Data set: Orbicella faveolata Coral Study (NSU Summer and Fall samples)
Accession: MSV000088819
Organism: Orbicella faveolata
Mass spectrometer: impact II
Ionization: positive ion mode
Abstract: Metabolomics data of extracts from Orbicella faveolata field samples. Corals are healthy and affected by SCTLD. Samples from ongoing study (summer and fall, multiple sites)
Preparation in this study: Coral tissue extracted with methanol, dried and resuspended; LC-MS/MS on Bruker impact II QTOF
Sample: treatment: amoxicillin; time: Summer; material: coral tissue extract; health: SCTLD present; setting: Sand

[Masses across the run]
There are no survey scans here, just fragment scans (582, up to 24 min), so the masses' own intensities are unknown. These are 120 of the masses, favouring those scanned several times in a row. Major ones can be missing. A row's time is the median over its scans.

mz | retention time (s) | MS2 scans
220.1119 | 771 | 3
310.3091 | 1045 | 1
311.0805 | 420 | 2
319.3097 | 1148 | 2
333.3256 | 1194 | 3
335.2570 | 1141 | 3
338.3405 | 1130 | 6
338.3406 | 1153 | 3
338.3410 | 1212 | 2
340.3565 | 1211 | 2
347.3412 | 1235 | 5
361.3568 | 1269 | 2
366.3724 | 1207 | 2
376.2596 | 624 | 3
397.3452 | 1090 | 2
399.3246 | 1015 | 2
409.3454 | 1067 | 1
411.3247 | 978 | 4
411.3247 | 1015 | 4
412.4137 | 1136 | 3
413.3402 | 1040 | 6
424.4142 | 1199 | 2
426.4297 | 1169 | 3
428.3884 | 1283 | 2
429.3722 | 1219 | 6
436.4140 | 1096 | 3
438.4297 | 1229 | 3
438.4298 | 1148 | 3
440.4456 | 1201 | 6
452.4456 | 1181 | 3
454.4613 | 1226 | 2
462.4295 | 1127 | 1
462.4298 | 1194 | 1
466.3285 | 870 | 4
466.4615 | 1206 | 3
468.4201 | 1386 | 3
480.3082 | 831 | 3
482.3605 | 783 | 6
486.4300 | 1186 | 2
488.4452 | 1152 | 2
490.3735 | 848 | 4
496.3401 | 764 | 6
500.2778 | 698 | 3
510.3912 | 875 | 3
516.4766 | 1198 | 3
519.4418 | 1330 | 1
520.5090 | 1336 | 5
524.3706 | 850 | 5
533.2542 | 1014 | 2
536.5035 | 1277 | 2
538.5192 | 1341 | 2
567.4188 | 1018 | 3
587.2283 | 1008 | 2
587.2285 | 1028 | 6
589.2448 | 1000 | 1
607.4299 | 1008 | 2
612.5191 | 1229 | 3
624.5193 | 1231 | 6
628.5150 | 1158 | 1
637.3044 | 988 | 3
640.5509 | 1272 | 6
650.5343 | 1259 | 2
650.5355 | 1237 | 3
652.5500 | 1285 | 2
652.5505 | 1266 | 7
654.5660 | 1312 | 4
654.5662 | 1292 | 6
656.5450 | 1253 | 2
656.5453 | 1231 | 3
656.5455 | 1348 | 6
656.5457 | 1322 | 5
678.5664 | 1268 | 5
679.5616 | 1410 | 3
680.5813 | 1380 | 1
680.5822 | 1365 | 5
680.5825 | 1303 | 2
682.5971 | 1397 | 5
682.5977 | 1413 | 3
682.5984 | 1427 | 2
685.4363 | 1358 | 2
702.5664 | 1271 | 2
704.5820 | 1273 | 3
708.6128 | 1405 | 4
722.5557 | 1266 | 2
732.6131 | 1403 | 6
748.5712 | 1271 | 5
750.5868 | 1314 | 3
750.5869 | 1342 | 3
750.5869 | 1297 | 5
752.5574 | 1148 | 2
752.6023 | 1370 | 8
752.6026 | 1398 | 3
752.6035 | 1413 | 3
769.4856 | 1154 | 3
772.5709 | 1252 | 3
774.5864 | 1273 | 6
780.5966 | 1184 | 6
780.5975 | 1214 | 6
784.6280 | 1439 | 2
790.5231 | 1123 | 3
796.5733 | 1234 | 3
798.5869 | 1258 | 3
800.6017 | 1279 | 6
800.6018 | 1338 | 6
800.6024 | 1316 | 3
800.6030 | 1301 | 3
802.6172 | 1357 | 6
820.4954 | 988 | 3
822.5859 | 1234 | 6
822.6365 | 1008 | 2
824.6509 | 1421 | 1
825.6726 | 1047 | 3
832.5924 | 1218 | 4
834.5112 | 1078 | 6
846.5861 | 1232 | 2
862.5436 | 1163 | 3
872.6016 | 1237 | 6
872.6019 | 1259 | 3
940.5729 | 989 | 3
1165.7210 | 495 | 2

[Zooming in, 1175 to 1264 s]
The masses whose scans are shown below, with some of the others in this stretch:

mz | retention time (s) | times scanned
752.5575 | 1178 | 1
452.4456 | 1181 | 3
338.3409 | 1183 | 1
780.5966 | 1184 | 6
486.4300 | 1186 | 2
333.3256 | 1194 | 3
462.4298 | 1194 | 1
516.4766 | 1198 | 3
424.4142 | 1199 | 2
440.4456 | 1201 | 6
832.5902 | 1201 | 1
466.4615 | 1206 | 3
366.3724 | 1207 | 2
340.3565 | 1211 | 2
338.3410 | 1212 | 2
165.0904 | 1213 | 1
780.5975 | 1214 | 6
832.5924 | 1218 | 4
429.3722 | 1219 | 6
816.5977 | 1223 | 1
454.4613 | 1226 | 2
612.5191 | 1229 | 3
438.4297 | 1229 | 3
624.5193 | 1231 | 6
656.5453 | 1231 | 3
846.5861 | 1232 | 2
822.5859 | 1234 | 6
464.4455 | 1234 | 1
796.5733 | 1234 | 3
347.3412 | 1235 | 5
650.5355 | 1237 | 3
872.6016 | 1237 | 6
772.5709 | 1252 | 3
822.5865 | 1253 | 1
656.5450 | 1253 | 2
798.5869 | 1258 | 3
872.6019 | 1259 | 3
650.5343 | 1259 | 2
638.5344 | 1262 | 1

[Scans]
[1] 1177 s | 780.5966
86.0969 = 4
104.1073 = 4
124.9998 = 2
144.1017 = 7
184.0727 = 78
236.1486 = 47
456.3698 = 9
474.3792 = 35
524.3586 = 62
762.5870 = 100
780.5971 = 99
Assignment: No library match. No confident formula. Mass differences fit H2O to 762.5870. Small ions: 144.1017 C7H14NO2+.

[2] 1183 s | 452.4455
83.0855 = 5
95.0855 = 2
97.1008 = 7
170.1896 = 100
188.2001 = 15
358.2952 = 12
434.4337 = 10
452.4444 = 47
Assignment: Best ion formula, uncertain: C29H58NO2+. Estimated probability 0.73.
Assigned peaks: m/z 452.4444 C29H58NO2+ (precursor); m/z 434.4337 C29H56NO+ (H2O lost); m/z 188.2001 C11H26NO+; m/z 170.1896 C11H24N+; m/z 97.1008 C7H13+; m/z 83.0855 C6H11+

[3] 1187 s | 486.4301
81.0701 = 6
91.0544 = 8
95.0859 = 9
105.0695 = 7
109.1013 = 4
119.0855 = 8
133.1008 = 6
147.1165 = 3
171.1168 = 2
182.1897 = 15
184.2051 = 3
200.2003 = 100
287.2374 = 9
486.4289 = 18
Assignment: Formula C32H55NO2 ([M+H]+), rings plus double bonds: 6. No structure assigned.
Assigned peaks: m/z 486.4289 C32H56NO2+ (precursor); m/z 287.2374 C20H31O+; m/z 200.2003 C12H26NO+; m/z 182.1897 C12H24N+; m/z 133.1008 C10H13+; m/z 119.0855 C9H11+; m/z 109.1013 C8H13+; m/z 105.0695 C8H9+; m/z 95.0859 C7H11+; m/z 91.0544 C7H7+; m/z 81.0701 C6H9+

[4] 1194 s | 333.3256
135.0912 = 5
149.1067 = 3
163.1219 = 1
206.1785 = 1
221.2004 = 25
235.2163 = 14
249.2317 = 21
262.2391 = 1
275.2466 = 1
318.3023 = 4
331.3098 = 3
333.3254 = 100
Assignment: Ion C22H41N2+, likely [M+H]+ of C22H40N2; structure open. This scan alone may not settle the call. Estimated probability 0.73.
Assigned peaks: m/z 333.3254 C22H41N2+ (precursor); m/z 318.3023 C21H38N2+•; m/z 249.2317 C16H29N2+ (C6H12 lost); m/z 235.2163 C15H27N2+ (C7H14 lost); m/z 221.2004 C14H25N2+; m/z 163.1219 C10H15N2+; m/z 149.1067 C9H13N2+; m/z 135.0912 C8H11N2+
Possible structures for C22H40N2 [M+H]+ (probability): 15% 2,3-dimethyl-5,6-dioctylpyrazine, CCCCCCCCc1nc(C)c(C)nc1CCCCCCCC; 10% 2,5-dimethyl-3,6-dioctylpyrazine, CCCCCCCCc1nc(C)c(CCCCCCCC)nc1C; 6% 2,6-dimethyl-3,5-dioctylpyrazine, CCCCCCCCc1nc(CCCCCCCC)c(C)nc1C; 4% 2,5-dimethyl-4,6-dioctylpyrimidine, CCCCCCCCc1nc(C)nc(CCCCCCCC)c1C; 65% not listed

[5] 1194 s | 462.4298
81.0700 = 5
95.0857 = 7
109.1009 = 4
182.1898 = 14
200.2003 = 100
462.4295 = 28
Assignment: Ion C28H57NNaO2+, likely [M+Na]+ of C28H57NO2; structure open. This ion alone may not settle the call. Estimated probability 0.73.
Assigned peaks: m/z 462.4295 C28H57NNaO2+ (precursor); m/z 200.2003 C12H26NO+; m/z 182.1898 C12H24N+; m/z 109.1009 C8H13+; m/z 95.0857 C7H11+; m/z 81.0700 C6H9+

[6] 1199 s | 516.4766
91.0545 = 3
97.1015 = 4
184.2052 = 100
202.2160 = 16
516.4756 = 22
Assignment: The ion is C34H62NO2+. Estimated probability 0.95.
Assigned peaks: m/z 516.4756 C34H62NO2+ (precursor); m/z 202.2160 C12H28NO+; m/z 184.2052 C12H26N+

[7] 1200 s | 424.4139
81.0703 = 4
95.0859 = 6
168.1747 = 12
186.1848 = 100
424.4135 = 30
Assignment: The ion is C27H54NO2+. Estimated probability 0.99.
Assigned peaks: m/z 424.4135 C27H54NO2+ (precursor); m/z 186.1848 C11H24NO+; m/z 168.1747 C11H22N+; m/z 95.0859 C7H11+

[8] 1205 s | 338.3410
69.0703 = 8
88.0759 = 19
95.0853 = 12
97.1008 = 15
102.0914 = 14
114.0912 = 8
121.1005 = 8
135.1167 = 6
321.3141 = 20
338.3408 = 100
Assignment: Tentatively the lipid FA 22:1 amide (C22H43NO, [M+H]+). Estimated probability 0.53.
Assigned peaks: m/z 338.3408 C22H44NO+ (precursor); m/z 321.3141 C22H41O+ (NH3 lost); m/z 135.1167 C10H15+; m/z 121.1005 C9H13+; m/z 114.0912 C6H12NO+; m/z 102.0914 C5H12NO+; m/z 97.1008 C7H13+; m/z 95.0853 C7H11+; m/z 88.0759 C4H10NO+; m/z 69.0703 C5H9+

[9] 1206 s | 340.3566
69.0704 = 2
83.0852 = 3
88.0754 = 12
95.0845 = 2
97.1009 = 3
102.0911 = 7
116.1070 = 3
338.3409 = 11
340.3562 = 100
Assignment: [M+H]+ of C22H45NO; a weak lead is Docosanamide, CCCCCCCCCCCCCCCCCCCCCC(N)=O or something close to it. Estimated probability 0.67. Class: Fatty Acyls.
Assigned peaks: m/z 340.3562 C22H46NO+ (precursor); m/z 116.1070 C6H14NO+; m/z 102.0911 C5H12NO+; m/z 97.1009 C7H13+; m/z 88.0754 C4H10NO+; m/z 83.0852 C6H11+; m/z 69.0704 C5H9+

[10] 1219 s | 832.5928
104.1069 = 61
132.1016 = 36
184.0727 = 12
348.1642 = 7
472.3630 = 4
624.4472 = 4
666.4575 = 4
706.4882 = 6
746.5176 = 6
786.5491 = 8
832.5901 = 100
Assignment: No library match. No confident formula. Mass differences fit C2H6O to 786.5491. Small ions: 132.1016 C6H14NO2+, 104.1069 C5H14NO+. Commonly read as 104.1069 (choline), though other structures fit.

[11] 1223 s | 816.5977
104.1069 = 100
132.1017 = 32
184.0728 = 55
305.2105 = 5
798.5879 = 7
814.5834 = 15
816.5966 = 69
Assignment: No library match. No confident formula. Small ions: 132.1017 C6H14NO2+, 104.1069 C5H14NO+. Commonly read as 104.1069 (choline), though other structures fit.

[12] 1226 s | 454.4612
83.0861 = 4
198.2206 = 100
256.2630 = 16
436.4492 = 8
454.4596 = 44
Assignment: Ion C29H60NO2+, likely [M+H]+ of C29H59NO2; structure open. Estimated probability 0.94.
Assigned peaks: m/z 454.4596 C29H60NO2+ (precursor); m/z 436.4492 C29H58NO+ (H2O lost); m/z 256.2630 C16H34NO+; m/z 198.2206 C13H28N+

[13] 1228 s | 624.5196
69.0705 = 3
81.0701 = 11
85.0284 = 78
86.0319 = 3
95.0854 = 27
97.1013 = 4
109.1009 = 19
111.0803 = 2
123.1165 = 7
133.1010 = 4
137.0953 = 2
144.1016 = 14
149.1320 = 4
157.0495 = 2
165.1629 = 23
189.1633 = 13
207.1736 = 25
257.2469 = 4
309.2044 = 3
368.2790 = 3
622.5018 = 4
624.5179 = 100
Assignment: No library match. Formula candidates: C37H70NO6+ 0.78. Under C37H70NO6+: fragments: 368.2790 C21H38NO4+, 257.2469 C16H33O2+, 207.1736 C14H23O+, 189.1633 C14H21+, 165.1629 C12H21+, 149.1320 C11H17+, 133.1010 C10H13+, 123.1165 C9H15+, 109.1009 C8H13+, 97.1013 C7H13+, 95.0854 C7H11+, 85.0284 C4H5O2+, 81.0701 C6H9+.

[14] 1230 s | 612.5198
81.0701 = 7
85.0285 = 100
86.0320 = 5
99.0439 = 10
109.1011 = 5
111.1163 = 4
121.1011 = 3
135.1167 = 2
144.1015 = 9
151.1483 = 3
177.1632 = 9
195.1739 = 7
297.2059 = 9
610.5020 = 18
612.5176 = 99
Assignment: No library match. Formula candidates: C36H70NO6+ 0.89. Under C36H70NO6+: peaks explained: 297.2059 C17H29O4+, 195.1739 C13H23O+, 177.1632 C13H21+, 109.1011 C8H13+, 99.0439 C5H7O2+, 85.0285 C4H5O2+, 81.0701 C6H9+.

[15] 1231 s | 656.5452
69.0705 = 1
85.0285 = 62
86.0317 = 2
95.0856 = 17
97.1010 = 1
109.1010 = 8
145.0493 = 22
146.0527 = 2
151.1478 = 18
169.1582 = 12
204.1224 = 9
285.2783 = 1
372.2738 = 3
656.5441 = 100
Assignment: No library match. No confident formula. Small ions: 151.1478 C11H19+, 109.1010 C8H13+, 95.0856 C7H11+, 85.0285 C4H5O2+.

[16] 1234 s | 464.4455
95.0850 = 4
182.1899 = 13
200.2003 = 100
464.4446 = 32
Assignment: Likely the lipid Cer 30:1;O2 (C30H59NO3, [M+H-H2O]+). Estimated probability 0.78.
Assigned peaks: m/z 464.4446 C30H58NO2+ (precursor); m/z 200.2003 C12H26NO+; m/z 182.1899 C12H24N+; m/z 95.0850 C7H11+

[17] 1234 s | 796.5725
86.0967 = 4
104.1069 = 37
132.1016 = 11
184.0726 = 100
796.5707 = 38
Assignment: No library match. No confident formula. Small ions: 132.1016 C6H14NO2+, 104.1069 C5H14NO+. Commonly read as 104.1069 (choline), though other structures fit.

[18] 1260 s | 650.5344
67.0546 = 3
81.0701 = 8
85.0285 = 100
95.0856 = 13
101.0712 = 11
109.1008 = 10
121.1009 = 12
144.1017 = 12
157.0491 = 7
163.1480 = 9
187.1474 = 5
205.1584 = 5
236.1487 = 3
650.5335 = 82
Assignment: Precursor ion composition C39H72NO6+; no structure assigned.
Assigned peaks: m/z 650.5335 C39H72NO6+ (precursor); m/z 205.1584 C14H21O+; m/z 187.1474 C14H19+; m/z 163.1480 C12H19+; m/z 157.0491 C7H9O4+; m/z 121.1009 C9H13+; m/z 109.1008 C8H13+; m/z 95.0856 C7H11+; m/z 85.0285 C4H5O2+; m/z 81.0701 C6H9+

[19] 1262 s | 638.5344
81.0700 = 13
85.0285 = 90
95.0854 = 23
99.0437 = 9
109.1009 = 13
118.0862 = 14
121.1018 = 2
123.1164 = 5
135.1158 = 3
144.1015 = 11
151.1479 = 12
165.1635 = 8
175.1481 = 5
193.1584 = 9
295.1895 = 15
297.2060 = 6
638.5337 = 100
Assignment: Formula only (level 4): ion C38H72NO6+; adduct uncertain.
Assigned peaks: m/z 638.5337 C38H72NO6+ (precursor); m/z 297.2060 C17H29O4+; m/z 295.1895 C17H27O4+; m/z 193.1584 C13H21O+; m/z 175.1481 C13H19+; m/z 165.1635 C12H21+; m/z 151.1479 C11H19+; m/z 123.1164 C9H15+; m/z 109.1009 C8H13+; m/z 99.0437 C5H7O2+; m/z 95.0854 C7H11+; m/z 85.0285 C4H5O2+; m/z 81.0700 C6H9+

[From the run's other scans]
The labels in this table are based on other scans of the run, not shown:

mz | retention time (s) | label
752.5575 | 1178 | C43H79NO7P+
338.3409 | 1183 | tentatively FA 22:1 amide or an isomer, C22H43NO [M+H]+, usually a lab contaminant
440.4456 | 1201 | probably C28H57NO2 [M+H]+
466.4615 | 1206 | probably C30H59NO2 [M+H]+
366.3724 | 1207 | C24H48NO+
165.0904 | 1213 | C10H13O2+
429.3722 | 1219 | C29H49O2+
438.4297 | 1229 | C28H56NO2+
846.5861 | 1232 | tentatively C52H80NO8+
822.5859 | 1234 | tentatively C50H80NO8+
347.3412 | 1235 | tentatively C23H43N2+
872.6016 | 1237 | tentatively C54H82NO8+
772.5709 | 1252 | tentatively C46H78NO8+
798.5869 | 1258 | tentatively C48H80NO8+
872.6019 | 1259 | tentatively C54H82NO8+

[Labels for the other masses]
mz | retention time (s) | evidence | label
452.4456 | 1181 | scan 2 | tentatively C29H58NO2+
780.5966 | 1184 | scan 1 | unlabelled
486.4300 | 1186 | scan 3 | probably C32H55NO2 [M+H]+
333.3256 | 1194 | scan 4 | probably C22H40N2 [M+H]+
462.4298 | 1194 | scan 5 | probably C28H57NO2 [M+Na]+
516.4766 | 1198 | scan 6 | C34H62NO2+
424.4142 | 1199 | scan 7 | C27H54NO2+
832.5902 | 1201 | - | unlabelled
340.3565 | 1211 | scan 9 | tentatively Docosanamide or an isomer, C22H45NO [M+H]+, usually a lab contaminant
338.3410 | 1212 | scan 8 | tentatively FA 22:1 amide, C22H43NO [M+H]+, usually a lab contaminant
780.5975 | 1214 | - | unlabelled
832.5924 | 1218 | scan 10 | unlabelled
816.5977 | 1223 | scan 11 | unlabelled
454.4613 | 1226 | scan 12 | probably C29H59NO2 [M+H]+
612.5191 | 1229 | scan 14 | unlabelled
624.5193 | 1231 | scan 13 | unlabelled
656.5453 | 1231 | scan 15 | unlabelled
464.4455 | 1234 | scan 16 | likely Cer 30:1;O2, C30H59NO3 [M+H-H2O]+
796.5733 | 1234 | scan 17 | unlabelled
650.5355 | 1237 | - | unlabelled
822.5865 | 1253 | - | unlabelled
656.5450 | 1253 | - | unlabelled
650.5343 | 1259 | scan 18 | C39H72NO6+
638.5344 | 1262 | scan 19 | C38H72NO6+